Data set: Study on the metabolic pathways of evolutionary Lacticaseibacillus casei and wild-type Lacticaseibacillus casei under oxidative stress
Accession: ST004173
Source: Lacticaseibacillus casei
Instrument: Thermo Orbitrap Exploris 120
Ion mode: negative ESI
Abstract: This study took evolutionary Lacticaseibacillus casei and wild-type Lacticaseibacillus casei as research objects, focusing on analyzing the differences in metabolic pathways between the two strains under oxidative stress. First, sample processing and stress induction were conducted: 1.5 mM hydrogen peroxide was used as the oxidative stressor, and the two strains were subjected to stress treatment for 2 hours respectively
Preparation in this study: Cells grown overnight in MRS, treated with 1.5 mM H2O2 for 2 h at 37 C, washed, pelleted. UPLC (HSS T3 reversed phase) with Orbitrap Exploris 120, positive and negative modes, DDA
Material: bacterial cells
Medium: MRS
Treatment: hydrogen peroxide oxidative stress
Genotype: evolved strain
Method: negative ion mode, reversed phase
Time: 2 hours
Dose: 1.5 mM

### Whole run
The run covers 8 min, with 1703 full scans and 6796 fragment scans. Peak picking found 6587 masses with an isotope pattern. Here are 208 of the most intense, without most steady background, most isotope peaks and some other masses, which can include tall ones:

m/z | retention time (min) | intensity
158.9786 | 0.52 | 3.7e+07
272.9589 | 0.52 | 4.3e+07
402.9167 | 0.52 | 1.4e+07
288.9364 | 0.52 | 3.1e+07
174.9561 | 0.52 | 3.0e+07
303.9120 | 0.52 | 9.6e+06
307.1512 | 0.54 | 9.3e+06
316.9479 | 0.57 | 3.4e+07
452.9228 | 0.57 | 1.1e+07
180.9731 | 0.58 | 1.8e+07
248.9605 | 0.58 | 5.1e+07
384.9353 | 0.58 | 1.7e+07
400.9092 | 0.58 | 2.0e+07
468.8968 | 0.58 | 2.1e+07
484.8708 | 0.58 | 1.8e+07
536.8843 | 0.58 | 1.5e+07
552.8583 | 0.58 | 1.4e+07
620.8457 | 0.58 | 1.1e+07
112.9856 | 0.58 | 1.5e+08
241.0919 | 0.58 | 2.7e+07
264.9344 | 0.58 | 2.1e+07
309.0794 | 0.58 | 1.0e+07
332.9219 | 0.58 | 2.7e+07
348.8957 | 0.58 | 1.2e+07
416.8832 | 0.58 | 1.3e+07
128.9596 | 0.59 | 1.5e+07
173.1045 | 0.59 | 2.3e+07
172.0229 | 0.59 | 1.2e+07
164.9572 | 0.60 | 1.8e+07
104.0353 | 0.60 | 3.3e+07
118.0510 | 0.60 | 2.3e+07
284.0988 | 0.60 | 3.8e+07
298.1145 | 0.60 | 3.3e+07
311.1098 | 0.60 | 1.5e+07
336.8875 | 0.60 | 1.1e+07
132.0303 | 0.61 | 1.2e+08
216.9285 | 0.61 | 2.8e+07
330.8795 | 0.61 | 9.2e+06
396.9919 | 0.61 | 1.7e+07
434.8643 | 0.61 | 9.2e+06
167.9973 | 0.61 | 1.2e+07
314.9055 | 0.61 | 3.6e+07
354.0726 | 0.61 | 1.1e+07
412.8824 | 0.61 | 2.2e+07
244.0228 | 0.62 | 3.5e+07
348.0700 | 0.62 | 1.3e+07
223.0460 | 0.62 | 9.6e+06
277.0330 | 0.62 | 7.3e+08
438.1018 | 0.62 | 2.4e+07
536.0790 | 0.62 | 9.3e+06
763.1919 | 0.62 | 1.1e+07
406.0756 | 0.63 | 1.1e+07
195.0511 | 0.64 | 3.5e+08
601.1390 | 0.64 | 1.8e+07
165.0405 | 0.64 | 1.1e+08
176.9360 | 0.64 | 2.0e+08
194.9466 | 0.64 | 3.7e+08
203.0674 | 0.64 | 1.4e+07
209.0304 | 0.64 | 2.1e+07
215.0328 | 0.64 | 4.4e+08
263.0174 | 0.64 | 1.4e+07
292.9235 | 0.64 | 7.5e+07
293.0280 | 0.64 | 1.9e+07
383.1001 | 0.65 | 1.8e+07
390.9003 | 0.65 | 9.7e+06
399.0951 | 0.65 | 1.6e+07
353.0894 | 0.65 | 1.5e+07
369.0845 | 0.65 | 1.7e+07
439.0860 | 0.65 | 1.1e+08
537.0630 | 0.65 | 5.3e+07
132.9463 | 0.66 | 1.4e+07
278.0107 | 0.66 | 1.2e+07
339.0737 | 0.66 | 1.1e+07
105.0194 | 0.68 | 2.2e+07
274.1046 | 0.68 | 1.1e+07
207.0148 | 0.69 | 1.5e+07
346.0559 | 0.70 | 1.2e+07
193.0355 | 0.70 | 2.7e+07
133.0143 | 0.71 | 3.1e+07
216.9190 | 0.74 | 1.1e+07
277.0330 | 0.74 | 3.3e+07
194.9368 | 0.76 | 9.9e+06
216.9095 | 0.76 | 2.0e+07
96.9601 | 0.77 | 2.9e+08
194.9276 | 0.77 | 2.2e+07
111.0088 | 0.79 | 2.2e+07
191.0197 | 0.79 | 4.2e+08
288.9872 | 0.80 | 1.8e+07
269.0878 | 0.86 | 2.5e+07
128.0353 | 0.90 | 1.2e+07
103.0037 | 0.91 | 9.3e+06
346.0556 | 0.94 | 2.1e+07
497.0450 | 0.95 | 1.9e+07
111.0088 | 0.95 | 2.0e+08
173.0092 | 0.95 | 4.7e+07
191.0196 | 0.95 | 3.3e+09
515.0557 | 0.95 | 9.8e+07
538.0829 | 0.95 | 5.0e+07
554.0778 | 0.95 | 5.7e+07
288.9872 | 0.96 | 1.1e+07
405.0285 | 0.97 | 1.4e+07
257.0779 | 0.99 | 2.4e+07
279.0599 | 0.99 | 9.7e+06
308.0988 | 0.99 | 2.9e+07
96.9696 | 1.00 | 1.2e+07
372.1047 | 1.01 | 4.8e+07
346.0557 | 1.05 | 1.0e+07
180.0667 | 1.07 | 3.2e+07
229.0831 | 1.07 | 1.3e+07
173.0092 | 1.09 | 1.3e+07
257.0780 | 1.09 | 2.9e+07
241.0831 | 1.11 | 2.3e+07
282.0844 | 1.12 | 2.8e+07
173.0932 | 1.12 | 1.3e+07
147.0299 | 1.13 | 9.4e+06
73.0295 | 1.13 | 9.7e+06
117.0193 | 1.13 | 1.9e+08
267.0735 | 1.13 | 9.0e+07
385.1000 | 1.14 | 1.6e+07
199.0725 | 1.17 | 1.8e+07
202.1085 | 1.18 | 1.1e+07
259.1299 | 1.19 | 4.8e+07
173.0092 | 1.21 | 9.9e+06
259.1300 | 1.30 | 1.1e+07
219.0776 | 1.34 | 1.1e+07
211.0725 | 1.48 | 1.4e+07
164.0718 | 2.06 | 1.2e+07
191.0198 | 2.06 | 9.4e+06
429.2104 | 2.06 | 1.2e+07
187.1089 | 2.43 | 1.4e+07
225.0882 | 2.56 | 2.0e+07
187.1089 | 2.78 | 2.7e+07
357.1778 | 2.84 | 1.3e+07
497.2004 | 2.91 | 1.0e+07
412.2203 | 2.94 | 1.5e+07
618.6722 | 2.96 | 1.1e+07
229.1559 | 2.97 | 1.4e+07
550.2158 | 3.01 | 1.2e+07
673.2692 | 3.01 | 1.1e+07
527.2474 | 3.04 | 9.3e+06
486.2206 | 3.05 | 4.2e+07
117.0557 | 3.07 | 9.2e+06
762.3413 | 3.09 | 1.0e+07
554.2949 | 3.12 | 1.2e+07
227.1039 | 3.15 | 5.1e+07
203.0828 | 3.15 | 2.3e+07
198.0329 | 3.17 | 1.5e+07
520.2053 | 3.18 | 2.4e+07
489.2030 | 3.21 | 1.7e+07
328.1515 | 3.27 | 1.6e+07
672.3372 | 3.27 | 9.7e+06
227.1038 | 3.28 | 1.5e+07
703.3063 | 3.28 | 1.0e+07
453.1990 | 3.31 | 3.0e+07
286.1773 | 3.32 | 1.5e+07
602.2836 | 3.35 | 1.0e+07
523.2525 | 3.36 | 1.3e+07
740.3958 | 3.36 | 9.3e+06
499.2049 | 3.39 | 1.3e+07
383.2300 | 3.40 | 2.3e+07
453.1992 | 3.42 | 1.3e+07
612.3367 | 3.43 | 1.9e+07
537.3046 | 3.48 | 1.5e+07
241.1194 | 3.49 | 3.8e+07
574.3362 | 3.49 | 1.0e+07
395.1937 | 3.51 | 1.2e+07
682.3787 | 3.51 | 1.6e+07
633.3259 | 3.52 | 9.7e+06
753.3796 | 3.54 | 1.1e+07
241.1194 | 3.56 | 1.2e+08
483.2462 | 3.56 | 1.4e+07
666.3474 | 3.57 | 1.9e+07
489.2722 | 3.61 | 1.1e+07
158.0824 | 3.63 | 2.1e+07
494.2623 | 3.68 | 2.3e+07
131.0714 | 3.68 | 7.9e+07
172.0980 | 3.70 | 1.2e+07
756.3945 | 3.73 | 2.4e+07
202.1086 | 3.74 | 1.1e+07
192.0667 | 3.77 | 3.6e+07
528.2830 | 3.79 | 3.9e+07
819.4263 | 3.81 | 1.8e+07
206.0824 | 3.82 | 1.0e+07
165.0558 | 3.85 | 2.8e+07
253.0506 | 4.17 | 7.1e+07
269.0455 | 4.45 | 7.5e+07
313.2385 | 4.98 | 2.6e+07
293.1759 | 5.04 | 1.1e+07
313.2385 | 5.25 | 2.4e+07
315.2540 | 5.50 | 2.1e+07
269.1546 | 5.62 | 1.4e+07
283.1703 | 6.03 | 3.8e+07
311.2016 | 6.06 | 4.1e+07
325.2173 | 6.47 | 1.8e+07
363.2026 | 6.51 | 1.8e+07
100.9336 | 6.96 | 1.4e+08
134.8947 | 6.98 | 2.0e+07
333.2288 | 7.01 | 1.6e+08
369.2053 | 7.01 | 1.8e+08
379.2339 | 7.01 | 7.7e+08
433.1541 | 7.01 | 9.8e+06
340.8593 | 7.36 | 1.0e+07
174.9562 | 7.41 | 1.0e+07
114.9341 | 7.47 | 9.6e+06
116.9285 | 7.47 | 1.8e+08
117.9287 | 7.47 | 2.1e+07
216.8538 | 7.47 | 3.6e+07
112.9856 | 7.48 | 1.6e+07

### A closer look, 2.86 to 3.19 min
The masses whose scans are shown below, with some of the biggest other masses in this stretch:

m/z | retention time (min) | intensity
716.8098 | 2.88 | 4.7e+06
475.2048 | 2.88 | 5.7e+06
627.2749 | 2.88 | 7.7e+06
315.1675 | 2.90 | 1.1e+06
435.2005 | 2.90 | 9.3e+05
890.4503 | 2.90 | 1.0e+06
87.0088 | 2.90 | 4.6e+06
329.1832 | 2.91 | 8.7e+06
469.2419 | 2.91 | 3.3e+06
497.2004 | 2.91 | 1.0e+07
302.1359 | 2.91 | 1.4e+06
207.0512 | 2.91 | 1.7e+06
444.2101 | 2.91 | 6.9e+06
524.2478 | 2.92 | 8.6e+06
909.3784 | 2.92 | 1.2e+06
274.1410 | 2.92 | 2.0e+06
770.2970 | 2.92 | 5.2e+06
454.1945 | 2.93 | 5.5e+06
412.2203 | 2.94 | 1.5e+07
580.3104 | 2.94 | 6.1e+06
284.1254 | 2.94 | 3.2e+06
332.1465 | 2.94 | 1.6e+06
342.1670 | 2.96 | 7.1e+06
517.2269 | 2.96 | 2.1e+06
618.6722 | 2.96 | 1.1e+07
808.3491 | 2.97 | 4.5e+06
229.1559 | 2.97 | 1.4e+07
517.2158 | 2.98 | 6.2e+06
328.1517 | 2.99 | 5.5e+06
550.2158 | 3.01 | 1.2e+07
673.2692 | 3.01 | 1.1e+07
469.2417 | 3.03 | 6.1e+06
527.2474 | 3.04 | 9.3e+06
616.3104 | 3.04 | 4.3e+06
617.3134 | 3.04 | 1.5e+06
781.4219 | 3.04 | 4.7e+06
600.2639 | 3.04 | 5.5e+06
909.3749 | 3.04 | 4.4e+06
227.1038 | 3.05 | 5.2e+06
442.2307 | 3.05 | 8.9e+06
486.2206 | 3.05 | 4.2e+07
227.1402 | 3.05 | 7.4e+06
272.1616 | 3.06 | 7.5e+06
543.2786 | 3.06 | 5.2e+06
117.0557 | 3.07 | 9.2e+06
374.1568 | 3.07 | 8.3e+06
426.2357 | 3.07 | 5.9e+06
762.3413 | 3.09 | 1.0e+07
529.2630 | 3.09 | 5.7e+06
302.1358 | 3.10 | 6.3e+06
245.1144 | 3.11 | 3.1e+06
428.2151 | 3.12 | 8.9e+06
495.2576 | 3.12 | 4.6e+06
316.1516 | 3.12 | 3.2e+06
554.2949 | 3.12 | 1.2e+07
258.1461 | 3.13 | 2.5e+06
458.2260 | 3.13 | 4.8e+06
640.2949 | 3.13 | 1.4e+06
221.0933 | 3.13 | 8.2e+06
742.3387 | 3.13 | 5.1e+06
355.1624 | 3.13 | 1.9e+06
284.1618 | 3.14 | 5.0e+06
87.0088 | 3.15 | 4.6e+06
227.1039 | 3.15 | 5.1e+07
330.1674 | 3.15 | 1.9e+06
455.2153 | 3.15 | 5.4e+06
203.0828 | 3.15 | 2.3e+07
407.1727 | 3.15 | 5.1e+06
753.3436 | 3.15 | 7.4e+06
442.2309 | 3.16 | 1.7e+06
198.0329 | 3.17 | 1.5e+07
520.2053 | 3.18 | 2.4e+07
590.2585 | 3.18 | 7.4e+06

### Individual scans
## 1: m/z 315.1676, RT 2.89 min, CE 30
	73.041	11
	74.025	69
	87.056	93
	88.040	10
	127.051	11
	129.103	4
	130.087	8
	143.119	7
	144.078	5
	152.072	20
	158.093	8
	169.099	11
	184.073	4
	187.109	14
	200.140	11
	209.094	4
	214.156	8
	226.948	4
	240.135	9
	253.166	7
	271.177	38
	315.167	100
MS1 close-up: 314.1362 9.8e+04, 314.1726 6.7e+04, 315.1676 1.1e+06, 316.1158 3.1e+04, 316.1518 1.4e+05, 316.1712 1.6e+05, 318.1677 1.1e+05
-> Likely formula C13H24N4O5 ([M-H]-, ion C13H23N4O5-). Class: Polypeptides.
Peak assignments: 73.041 C2H5N2O-; 74.025 C2H4NO2-; 87.056 C3H7N2O-; 88.040 C3H6NO2-; 127.051 C5H7N2O2-; 129.103 C6H13N2O-; 130.087 C6H12NO2-; 143.119 C7H15N2O-; 144.078 C5H10N3O2-; 152.072 C8H10NO2-; 158.093 C6H12N3O2-; 169.099 C8H13N2O2-; 184.073 C7H10N3O3-; 187.109 C8H15N2O3-; 200.140 C9H18N3O2-; 214.156 C10H20N3O2-; 240.135 C11H18N3O3-; 253.166 C12H21N4O2-; 271.177 C12H23N4O3-; 315.167 C13H23N4O5- precursor

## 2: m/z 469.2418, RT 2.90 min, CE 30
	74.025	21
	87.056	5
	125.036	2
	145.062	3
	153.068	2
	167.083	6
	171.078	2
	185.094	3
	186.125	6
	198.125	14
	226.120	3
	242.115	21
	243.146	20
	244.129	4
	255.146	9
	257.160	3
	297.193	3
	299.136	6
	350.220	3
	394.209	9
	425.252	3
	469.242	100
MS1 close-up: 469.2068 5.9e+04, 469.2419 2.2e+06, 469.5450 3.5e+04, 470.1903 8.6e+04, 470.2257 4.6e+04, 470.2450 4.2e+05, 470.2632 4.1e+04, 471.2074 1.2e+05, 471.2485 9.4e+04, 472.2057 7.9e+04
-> Likely formula C20H34N6O7 ([M-H]-, ion C20H33N6O7-).
Peak assignments: 74.025 C2H4NO2-; 87.056 C3H7N2O-; 125.036 C5H5N2O2-; 145.062 C5H9N2O3-; 153.068 C7H9N2O2-; 167.083 C8H11N2O2-; 171.078 C7H11N2O3-; 185.094 C8H13N2O3-; 186.125 C8H16N3O2-; 198.125 C9H16N3O2-; 226.120 C10H16N3O3-; 242.115 C10H16N3O4-; 243.146 C10H19N4O3-; 244.129 C8H16N6O3-•; 299.136 C12H19N4O5-; 350.220 C17H28N5O3-; 394.209 C18H28N5O5-; 425.252 C19H33N6O5-; 469.242 C20H33N6O7- precursor
Chance of each structure for C20H34N6O7 [M-H]-: CC(N)C(=O)NC(C(=O)NCC(=O)N1CCCC1C(=O)NC(C)C(=O)NCC(=O)O)C(C)C (in silico) 0.10; none of these 0.90

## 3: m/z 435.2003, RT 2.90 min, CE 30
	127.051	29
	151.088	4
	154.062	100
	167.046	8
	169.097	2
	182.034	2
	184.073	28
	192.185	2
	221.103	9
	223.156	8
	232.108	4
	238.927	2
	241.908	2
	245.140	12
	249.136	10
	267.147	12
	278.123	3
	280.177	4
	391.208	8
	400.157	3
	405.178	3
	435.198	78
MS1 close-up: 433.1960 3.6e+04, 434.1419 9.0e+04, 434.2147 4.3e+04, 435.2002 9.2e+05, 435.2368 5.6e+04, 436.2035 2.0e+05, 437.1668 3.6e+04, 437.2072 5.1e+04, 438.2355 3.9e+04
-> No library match. Candidate ion formulas, none certain: C19H27N6O6- 0.29. Low-mass fragments fit 154.062 C6H8N3O2-, 127.051 C5H7N2O2-.

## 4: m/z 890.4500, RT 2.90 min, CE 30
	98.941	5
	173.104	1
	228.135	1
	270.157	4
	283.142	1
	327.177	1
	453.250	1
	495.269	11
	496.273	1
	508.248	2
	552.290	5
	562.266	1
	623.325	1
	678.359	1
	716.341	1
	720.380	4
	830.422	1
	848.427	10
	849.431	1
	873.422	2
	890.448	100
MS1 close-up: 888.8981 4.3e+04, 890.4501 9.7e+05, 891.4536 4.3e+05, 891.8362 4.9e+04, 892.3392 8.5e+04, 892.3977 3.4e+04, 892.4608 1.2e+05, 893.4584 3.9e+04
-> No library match. No confident formula. Losses from the precursor: NH3 to 873.422. Low-mass fragments fit 173.104 C6H13N4O2-.

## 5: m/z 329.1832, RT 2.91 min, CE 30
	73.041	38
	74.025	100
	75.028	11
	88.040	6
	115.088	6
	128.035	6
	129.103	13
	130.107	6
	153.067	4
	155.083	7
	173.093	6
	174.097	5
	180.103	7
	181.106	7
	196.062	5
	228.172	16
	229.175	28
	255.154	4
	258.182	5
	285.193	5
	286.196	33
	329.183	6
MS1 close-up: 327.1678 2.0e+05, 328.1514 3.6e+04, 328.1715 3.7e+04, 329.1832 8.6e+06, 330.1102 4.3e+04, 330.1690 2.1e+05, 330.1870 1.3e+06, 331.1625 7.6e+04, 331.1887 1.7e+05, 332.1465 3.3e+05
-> Likely formula C14H26N4O5 ([M-H]-, ion C14H25N4O5-).
Peak assignments: 73.041 C2H5N2O-; 74.025 C2H4NO2-; 88.040 C3H6NO2-; 115.088 C5H11N2O-; 128.035 C5H6NO3-; 129.103 C6H13N2O-; 153.067 C7H9N2O2-; 155.083 C7H11N2O2-; 173.093 C7H13N2O3-; 180.103 C10H14NO2-; 196.062 C9H10NO4-; 228.172 C11H22N3O2-; 258.182 C12H24N3O3-; 285.193 C13H25N4O3-; 329.183 C14H25N4O5- precursor

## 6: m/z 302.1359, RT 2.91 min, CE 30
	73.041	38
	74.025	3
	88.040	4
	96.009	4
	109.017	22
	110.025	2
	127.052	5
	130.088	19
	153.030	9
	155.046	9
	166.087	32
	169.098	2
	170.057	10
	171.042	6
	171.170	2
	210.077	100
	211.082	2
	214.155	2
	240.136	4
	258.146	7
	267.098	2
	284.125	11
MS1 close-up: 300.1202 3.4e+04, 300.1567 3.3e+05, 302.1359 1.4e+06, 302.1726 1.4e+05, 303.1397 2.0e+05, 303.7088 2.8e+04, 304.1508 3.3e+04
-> Likely formula C12H21N3O6 ([M-H]-, ion C12H20N3O6-).
Peak assignments: 73.041 C2H5N2O-; 109.017 C5H3NO2-•; 127.052 C5H7N2O2-; 130.088 C6H12NO2-; 153.030 C6H5N2O3-; 155.046 C6H7N2O3-; 166.087 C9H12NO2-; 170.057 C6H8N3O3-; 171.042 C6H7N2O4-; 210.077 C10H12NO4-; 258.146 C11H20N3O4-; 284.125 C12H18N3O5-
Chance of each structure for C12H21N3O6 [M-H]-: Gly-Asp-Ile, CCC(C)C(NC(=O)C(CC(=O)O)NC(=O)CN)C(=O)O 0.16; Gly-Asp-Leu, CC(C)CC(NC(=O)C(CC(=O)O)NC(=O)CN)C(=O)O 0.11; none of these 0.73

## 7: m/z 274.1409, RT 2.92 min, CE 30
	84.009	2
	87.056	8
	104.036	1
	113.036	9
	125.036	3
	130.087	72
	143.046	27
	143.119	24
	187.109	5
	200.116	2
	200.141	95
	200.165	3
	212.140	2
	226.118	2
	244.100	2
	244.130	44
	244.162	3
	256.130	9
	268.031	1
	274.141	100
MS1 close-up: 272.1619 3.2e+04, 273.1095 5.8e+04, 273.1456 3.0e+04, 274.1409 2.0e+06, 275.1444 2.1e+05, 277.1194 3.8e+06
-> Likely formula C11H21N3O5 ([M-H]-, ion C11H20N3O5-).
Peak assignments: 87.056 C3H7N2O-; 113.036 C4H5N2O2-; 130.087 C6H12NO2-; 143.046 C5H7N2O3-; 143.119 C7H15N2O-; 187.109 C8H15N2O3-; 200.141 C9H18N3O2-; 244.130 C10H18N3O4-; 256.130 C11H18N3O4-; 274.141 C11H20N3O5- precursor
Chance of each structure for C11H21N3O5 [M-H]-: Ser-Gly-Ile, CCC(C)C(NC(=O)CNC(=O)C(N)CO)C(=O)O 0.08; Ser-Gly-Leu, CC(C)CC(NC(=O)CNC(=O)C(N)CO)C(=O)O 0.05; none of these 0.87

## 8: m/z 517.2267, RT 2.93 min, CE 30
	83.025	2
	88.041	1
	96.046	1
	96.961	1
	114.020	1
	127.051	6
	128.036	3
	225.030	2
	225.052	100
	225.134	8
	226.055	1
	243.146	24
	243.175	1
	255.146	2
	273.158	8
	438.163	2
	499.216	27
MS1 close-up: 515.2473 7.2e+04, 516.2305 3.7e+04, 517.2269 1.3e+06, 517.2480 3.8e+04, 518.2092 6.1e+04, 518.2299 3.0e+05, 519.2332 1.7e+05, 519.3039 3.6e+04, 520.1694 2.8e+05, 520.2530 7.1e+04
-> Likely formula C20H34N6O10 ([M-H]-, ion C20H33N6O10-).
Peak assignments: 127.051 C5H7N2O2-; 225.052 C9H9N2O5-; 225.134 C9H21O6-; 243.146 C10H19N4O3-; 499.216 C20H31N6O9-

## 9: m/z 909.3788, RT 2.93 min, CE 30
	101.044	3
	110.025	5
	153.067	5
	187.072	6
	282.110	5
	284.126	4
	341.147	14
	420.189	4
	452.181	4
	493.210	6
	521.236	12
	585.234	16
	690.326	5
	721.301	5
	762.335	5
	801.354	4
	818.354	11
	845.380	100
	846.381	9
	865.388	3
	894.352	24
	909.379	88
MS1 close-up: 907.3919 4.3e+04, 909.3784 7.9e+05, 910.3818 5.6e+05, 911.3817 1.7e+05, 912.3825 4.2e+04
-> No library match. No confident formula. Low-mass fragments fit 153.067 C7H9N2O2-, 110.025 C5H4NO2-.

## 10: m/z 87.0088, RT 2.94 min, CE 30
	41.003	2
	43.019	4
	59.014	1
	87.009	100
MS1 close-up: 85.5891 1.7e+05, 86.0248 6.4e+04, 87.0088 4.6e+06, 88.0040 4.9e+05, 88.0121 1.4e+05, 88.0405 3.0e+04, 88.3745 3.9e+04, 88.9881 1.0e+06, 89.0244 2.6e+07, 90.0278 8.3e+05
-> Composition C3H3O3-; not identified further.
Peak assignments: 41.003 C2HO-; 43.019 C2H3O-; 59.014 C2H3O2-; 87.009 C3H3O3- precursor

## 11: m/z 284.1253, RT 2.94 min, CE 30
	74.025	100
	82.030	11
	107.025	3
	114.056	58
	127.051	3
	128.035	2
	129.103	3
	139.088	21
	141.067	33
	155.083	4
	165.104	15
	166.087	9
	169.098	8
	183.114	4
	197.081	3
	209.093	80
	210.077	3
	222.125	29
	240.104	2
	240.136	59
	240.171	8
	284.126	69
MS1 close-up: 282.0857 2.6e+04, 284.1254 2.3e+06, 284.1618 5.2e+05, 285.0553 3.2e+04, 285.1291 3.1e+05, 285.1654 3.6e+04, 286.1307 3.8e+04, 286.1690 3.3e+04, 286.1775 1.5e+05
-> Composition C12H18N3O5-; not identified further.
Peak assignments: 74.025 C2H4NO2-; 82.030 C4H4NO-; 114.056 C5H8NO2-; 139.088 C7H11N2O-; 141.067 C6H9N2O2-; 165.104 C9H13N2O-; 166.087 C9H12NO2-; 169.098 C8H13N2O2-; 209.093 C10H13N2O3-; 222.125 C11H16N3O2-; 240.136 C11H18N3O3-; 284.126 C12H18N3O5- precursor

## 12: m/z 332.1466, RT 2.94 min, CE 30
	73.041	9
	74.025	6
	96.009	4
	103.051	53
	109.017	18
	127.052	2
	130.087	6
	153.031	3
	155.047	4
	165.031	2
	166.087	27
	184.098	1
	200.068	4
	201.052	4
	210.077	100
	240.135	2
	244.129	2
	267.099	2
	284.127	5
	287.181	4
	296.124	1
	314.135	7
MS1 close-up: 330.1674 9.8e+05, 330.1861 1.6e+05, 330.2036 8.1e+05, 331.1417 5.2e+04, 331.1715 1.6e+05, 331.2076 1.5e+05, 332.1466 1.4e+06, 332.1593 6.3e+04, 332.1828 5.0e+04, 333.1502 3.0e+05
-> Likely formula C13H23N3O7 ([M-H]-, ion C13H22N3O7-).
Peak assignments: 73.041 C2H5N2O-; 74.025 C2H4NO2-; 103.051 C3H7N2O2-; 109.017 C5H3NO2-•; 130.087 C6H12NO2-; 166.087 C9H12NO2-; 200.068 C7H10N3O4-; 201.052 C7H9N2O5-; 210.077 C10H12NO4-; 314.135 C13H20N3O6-
Chance of each structure for C13H23N3O7 [M-H]-: Ser-Asp-Ile, CCC(C)C(NC(=O)C(CC(=O)O)NC(=O)C(N)CO)C(=O)O 0.09; Ser-Asp-Leu, CC(C)CC(NC(=O)C(CC(=O)O)NC(=O)C(N)CO)C(=O)O 0.07; none of these 0.84

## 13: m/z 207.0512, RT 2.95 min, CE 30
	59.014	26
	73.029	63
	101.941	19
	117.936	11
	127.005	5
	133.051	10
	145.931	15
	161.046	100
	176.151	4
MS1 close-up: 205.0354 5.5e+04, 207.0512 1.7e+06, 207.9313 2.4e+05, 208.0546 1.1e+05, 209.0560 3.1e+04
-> Composition C7H11O7-; not identified further.
Peak assignments: 59.014 C2H3O2-; 73.029 C3H5O2-; 127.005 C5H3O4-; 133.051 C5H9O4-; 161.046 C6H9O5-

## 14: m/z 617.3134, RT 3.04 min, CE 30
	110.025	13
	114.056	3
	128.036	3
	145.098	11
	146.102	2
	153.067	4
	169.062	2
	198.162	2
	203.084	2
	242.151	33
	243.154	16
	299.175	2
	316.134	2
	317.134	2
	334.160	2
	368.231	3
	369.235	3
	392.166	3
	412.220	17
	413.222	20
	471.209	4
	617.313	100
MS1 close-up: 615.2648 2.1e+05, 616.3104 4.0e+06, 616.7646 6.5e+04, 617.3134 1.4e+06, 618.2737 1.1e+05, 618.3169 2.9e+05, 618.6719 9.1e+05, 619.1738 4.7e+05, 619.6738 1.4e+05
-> Tentatively NCCCCC(NC(=O)C1CCCN1C(=O)CNC(=O)C1CC(O)CN1C(=O)C(Cc1ccccc1)NC(=O)CN)C(=O)O or a related isomer (C29H43N7O8, [M-H]-). What was isolated is the M+1 isotope of that ion.

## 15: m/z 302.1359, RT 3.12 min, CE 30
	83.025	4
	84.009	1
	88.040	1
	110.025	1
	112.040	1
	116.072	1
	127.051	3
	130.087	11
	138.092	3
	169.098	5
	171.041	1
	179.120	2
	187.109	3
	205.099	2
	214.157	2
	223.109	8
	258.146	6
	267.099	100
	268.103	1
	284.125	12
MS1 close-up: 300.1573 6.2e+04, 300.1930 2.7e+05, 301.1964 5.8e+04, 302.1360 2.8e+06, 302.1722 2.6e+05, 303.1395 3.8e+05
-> Composition C12H20N3O6-; not identified further. May be an in-source fragment.
Peak assignments: 130.087 C6H12NO2-; 169.098 C8H13N2O2-; 223.109 C11H15N2O3-; 258.146 C11H20N3O4-; 267.099 C12H15N2O5-; 284.125 C12H18N3O5-

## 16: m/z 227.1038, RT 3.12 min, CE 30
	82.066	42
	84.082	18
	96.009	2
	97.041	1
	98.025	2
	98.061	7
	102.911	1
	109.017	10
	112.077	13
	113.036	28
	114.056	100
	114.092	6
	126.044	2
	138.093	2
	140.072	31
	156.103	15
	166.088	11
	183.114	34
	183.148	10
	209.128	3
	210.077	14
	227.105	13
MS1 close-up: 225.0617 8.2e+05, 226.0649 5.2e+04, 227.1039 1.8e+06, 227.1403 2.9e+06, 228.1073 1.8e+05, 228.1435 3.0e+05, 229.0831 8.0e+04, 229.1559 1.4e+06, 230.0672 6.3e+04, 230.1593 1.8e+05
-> Composition C10H15N2O4-; not identified further. May be an in-source fragment.
Peak assignments: 82.066 C5H8N-; 84.082 C5H10N-; 98.061 C5H8NO-; 109.017 C5H3NO2-•; 112.077 C6H10NO-; 113.036 C4H5N2O2-; 114.056 C5H8NO2-; 114.092 C6H12NO-; 140.072 C7H10NO2-; 156.103 C8H14NO2-; 166.088 C9H12NO2-; 183.114 C9H15N2O2-; 210.077 C10H12NO4-; 227.105 C10H15N2O4- precursor

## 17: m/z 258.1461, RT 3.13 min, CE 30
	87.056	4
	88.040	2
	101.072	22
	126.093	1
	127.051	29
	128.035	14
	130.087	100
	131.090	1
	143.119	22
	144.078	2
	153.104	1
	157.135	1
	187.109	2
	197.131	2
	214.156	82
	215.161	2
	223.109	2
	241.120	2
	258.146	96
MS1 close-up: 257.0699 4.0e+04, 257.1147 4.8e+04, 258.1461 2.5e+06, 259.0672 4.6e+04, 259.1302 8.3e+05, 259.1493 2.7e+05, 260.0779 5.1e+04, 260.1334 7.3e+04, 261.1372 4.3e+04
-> Composition C11H20N3O4-; not identified further. May be an in-source fragment.
Peak assignments: 87.056 C3H7N2O-; 101.072 C4H9N2O-; 127.051 C5H7N2O2-; 128.035 C5H6NO3-; 130.087 C6H12NO2-; 143.119 C7H15N2O-; 214.156 C10H20N3O2-; 258.146 C11H20N3O4- precursor

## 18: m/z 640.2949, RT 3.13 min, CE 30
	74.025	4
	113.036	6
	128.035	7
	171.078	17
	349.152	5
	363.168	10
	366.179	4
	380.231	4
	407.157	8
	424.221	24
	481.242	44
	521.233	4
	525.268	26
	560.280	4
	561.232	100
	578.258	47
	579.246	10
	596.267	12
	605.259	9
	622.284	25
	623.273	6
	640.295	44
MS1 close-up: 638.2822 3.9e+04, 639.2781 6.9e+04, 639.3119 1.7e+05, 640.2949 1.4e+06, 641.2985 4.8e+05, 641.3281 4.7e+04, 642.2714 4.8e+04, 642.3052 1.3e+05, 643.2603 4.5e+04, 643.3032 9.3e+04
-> Likely formula C27H43N7O11 ([M-H]-, ion C27H42N7O11-).
Peak assignments: 113.036 C4H5N2O2-; 128.035 C5H6NO3-; 171.078 C7H11N2O3-; 349.152 C16H21N4O5-; 363.168 C17H23N4O5-; 366.179 C16H24N5O5-; 380.231 C18H30N5O4-; 481.242 C21H33N6O7-; 525.268 C23H37N6O8-; 561.232 C25H33N6O9-; 578.258 C25H36N7O9-; 605.259 C27H37N6O10-; 622.284 C27H40N7O10-; 640.295 C27H42N7O11- precursor

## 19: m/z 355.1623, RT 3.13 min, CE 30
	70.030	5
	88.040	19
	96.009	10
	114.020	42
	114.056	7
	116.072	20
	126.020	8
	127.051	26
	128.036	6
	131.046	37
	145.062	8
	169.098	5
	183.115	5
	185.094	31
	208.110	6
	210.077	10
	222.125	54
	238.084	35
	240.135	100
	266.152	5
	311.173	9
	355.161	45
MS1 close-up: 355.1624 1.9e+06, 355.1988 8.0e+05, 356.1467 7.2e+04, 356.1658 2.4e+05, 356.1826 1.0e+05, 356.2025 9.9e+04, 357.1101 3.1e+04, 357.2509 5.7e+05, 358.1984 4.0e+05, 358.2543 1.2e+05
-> Composition C15H23N4O6-; not identified further.
Peak assignments: 70.030 C3H4NO-; 88.040 C3H6NO2-; 96.009 C4H2NO2-; 114.020 C4H4NO3-; 114.056 C5H8NO2-; 116.072 C5H10NO2-; 126.020 C5H4NO3-; 127.051 C5H7N2O2-; 128.036 C5H6NO3-; 131.046 C4H7N2O3-; 145.062 C5H9N2O3-; 169.098 C8H13N2O2-; 183.115 C9H15N2O2-; 185.094 C8H13N2O3-; 208.110 C10H14N3O2-; 210.077 C10H12NO4-; 222.125 C11H16N3O2-; 238.084 C10H12N3O4-; 240.135 C11H18N3O3-; 266.152 C13H20N3O3-; 311.173 C14H23N4O4-; 355.161 C15H23N4O6- precursor

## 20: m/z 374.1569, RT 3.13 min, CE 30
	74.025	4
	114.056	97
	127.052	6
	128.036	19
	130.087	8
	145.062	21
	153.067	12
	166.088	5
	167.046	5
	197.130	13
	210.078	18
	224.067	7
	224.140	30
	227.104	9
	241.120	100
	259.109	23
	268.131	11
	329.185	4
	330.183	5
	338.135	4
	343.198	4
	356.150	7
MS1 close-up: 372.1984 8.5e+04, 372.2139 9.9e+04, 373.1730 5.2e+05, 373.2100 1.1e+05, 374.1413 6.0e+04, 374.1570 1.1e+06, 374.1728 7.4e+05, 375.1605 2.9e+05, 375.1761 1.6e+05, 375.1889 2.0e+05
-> Likely formula C15H25N3O8 ([M-H]-, ion C15H24N3O8-).
Peak assignments: 74.025 C2H4NO2-; 114.056 C5H8NO2-; 127.052 C5H7N2O2-; 128.036 C5H6NO3-; 130.087 C6H12NO2-; 145.062 C5H9N2O3-; 153.067 C7H9N2O2-; 166.088 C9H12NO2-; 167.046 C7H7N2O3-; 197.130 C10H17N2O2-; 210.078 C10H12NO4-; 224.067 C9H10N3O4-; 224.140 C11H18N3O2-; 227.104 C10H15N2O4-; 241.120 C11H17N2O4-; 259.109 C14H15N2O3-; 268.131 C12H18N3O4-; 338.135 C15H20N3O6-

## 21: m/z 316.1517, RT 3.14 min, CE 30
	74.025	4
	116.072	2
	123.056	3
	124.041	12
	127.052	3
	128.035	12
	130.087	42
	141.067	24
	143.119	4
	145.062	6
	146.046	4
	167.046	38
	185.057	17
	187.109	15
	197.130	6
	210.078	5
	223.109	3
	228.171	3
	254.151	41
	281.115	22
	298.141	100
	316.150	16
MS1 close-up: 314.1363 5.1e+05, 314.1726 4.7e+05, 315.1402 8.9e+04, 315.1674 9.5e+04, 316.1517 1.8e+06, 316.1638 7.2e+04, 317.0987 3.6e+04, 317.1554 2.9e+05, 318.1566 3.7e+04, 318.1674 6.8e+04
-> Composition C13H22N3O6-; not identified further.
Peak assignments: 74.025 C2H4NO2-; 124.041 C6H6NO2-; 128.035 C5H6NO3-; 130.087 C6H12NO2-; 141.067 C6H9N2O2-; 145.062 C5H9N2O3-; 167.046 C7H7N2O3-; 185.057 C7H9N2O4-; 187.109 C8H15N2O3-; 197.130 C10H17N2O2-; 210.078 C10H12NO4-; 254.151 C12H20N3O3-; 281.115 C13H17N2O5-; 298.141 C13H20N3O5-; 316.150 C13H22N3O6- precursor

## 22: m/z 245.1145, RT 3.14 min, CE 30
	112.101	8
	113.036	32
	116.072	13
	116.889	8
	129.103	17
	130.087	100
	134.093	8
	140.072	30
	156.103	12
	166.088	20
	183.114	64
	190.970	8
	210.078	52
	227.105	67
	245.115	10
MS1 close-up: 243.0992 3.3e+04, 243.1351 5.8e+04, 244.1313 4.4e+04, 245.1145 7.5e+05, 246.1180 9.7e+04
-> Likely formula C10H18N2O5 ([M-H]-, ion C10H17N2O5-).
Peak assignments: 113.036 C4H5N2O2-; 116.072 C5H10NO2-; 129.103 C6H13N2O-; 130.087 C6H12NO2-; 140.072 C7H10NO2-; 156.103 C8H14NO2-; 166.088 C9H12NO2-; 183.114 C9H15N2O2-; 210.078 C10H12NO4-; 227.105 C10H15N2O4-; 245.115 C10H17N2O5- precursor
Chance of each structure for C10H18N2O5 [M-H]-: aspartylleucine, CC(C)CC(NC(=O)C(N)CC(=O)O)C(=O)O 0.16; Asp-Ile, CCC(C)C(NC(=O)C(N)CC(=O)O)C(=O)O 0.14; none of these 0.70

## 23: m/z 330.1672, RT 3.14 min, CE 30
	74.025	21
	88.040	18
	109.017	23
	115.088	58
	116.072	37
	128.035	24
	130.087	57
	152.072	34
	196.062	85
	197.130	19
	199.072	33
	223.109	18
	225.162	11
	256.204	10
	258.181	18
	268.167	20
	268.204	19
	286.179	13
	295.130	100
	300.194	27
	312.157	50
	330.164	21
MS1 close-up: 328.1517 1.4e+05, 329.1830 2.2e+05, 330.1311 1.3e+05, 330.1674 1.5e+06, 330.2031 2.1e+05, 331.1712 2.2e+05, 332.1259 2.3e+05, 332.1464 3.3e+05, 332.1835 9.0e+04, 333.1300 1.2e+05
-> Composition C14H24N3O6-; not identified further.
Peak assignments: 74.025 C2H4NO2-; 88.040 C3H6NO2-; 109.017 C5H3NO2-•; 115.088 C5H11N2O-; 116.072 C5H10NO2-; 128.035 C5H6NO3-; 130.087 C6H12NO2-; 152.072 C8H10NO2-; 196.062 C9H10NO4-; 197.130 C10H17N2O2-; 199.072 C8H11N2O4-; 223.109 C11H15N2O3-; 268.167 C13H22N3O3-; 295.130 C14H19N2O5-; 312.157 C14H22N3O5-; 330.164 C14H24N3O6- precursor

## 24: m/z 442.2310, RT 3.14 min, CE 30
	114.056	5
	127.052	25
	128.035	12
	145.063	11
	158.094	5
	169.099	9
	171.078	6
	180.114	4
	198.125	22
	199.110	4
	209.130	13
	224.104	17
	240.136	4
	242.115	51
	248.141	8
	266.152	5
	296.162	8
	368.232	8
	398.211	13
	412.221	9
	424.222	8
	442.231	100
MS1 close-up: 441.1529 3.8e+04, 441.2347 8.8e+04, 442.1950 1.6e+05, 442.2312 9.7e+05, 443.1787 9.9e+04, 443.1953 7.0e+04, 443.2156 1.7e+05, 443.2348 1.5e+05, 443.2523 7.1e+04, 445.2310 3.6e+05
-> Likely formula C19H33N5O7 ([M-H]-, ion C19H32N5O7-).
Peak assignments: 114.056 C5H8NO2-; 127.052 C5H7N2O2-; 128.035 C5H6NO3-; 145.063 C5H9N2O3-; 158.094 C6H12N3O2-; 169.099 C8H13N2O2-; 171.078 C7H11N2O3-; 180.114 C9H14N3O-; 198.125 C9H16N3O2-; 199.110 C9H15N2O3-; 209.130 C11H17N2O2-; 224.104 C10H14N3O3-; 242.115 C10H16N3O4-; 296.162 C14H22N3O4-; 412.221 C18H30N5O6-; 442.231 C19H32N5O7- precursor

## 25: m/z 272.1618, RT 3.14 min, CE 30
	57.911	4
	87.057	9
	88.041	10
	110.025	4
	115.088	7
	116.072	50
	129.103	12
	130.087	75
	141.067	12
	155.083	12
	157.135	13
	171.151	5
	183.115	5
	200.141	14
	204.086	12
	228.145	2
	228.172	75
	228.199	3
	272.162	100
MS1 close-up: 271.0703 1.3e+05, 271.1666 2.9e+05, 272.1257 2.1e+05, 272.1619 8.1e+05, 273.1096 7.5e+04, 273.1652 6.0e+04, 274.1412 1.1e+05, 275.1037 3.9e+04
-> Composition C12H22N3O4-; not identified further. May be an in-source fragment.
Peak assignments: 87.057 C3H7N2O-; 88.041 C3H6NO2-; 110.025 C5H4NO2-; 115.088 C5H11N2O-; 116.072 C5H10NO2-; 129.103 C6H13N2O-; 130.087 C6H12NO2-; 141.067 C6H9N2O2-; 155.083 C7H11N2O2-; 157.135 C8H17N2O-; 171.151 C9H19N2O-; 200.141 C9H18N3O2-; 228.172 C11H22N3O2-; 272.162 C12H22N3O4- precursor

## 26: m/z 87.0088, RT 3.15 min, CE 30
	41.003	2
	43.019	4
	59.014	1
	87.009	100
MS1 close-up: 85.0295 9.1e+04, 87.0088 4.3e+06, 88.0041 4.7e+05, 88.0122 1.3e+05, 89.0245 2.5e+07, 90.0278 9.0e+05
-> Composition C3H3O3-; not identified further. May be an in-source fragment.
Peak assignments: 41.003 C2HO-; 43.019 C2H3O-; 59.014 C2H3O2-; 87.009 C3H3O3- precursor

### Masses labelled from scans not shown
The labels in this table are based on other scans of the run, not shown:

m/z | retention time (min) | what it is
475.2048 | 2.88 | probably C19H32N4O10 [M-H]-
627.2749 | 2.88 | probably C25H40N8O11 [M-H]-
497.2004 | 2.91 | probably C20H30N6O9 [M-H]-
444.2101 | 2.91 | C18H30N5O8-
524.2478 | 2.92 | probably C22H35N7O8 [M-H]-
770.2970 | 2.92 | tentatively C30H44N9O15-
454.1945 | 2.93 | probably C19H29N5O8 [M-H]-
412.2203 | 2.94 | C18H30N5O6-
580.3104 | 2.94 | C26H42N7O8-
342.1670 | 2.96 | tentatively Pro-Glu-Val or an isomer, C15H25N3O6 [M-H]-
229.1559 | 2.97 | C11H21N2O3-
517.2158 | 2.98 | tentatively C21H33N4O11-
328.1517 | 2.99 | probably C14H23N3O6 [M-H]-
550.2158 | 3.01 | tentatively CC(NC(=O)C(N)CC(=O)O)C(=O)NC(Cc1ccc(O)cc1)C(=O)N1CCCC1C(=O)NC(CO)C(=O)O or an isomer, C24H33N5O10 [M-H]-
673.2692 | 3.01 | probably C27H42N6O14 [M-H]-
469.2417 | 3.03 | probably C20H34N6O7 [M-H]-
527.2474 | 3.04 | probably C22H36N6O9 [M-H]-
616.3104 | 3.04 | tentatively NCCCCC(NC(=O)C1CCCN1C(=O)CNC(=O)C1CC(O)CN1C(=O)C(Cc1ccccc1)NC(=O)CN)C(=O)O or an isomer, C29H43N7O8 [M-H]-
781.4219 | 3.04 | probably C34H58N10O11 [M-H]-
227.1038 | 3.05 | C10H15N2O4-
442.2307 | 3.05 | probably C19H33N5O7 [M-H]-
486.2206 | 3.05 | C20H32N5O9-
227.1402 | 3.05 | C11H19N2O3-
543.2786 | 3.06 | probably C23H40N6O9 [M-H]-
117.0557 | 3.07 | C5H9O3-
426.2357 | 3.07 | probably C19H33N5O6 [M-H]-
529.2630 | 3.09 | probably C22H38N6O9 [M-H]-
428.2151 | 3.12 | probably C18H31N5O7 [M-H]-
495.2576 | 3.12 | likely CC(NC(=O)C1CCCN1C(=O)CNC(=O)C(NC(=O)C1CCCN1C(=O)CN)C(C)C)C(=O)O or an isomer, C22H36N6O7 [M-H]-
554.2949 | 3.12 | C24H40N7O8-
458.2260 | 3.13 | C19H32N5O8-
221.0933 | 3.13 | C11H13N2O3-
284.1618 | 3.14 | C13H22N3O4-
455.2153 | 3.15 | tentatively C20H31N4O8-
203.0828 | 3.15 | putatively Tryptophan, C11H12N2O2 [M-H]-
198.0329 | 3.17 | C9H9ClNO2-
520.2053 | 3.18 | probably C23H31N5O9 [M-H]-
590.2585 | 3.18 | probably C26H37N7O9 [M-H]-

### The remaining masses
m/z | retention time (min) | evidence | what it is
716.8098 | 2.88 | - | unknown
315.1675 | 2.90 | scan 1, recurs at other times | probably C13H24N4O5 [M-H]- (perhaps background, or a peak's tail)
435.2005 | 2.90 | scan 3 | unknown
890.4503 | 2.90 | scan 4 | unknown
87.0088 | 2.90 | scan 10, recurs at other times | C3H3O3- (perhaps background, or a peak's tail)
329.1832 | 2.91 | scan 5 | probably C14H26N4O5 [M-H]-
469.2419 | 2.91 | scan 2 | probably C20H34N6O7 [M-H]-
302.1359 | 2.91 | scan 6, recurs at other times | probably C12H21N3O6 [M-H]- (perhaps background, or a peak's tail)
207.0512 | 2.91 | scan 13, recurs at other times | C7H11O7- (perhaps background, or a peak's tail)
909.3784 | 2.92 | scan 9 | unknown
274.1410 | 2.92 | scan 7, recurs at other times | probably C11H21N3O5 [M-H]- (perhaps background, or a peak's tail)
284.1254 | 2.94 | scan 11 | C12H18N3O5-
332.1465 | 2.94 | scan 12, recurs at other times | probably C13H23N3O7 [M-H]- (perhaps background, or a peak's tail)
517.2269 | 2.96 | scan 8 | probably C20H34N6O10 [M-H]-
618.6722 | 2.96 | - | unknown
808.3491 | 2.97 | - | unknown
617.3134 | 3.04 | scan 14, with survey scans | probably an isotope peak of 616.3104
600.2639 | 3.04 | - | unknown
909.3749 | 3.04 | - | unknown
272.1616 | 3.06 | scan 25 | C12H22N3O4-
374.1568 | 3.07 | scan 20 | probably C15H25N3O8 [M-H]-
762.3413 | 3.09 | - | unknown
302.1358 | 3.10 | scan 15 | C12H20N3O6-
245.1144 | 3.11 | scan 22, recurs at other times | probably C10H18N2O5 [M-H]- (perhaps background, or a peak's tail)
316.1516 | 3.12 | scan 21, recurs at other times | C13H22N3O6- (perhaps background, or a peak's tail)
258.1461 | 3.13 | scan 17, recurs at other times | C11H20N3O4- (perhaps background, or a peak's tail)
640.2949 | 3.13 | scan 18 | probably C27H43N7O11 [M-H]-
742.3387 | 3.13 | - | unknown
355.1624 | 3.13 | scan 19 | C15H23N4O6-
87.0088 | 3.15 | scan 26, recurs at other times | C3H3O3- (perhaps background, or a peak's tail)
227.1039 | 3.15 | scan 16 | C10H15N2O4-
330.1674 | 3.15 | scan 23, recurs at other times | C14H24N3O6- (perhaps background, or a peak's tail)
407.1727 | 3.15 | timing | probably [2M-H]- of the molecule that gives 203.0828 (putatively Tryptophan)
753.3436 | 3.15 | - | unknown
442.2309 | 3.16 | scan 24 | probably C19H33N5O7 [M-H]-

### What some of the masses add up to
- At 3.15 min, 2 masses probably come from one molecule, putatively Tryptophan (C11H12N2O2): 203.0828 [M-H]- and 407.1727 [2M-H]-.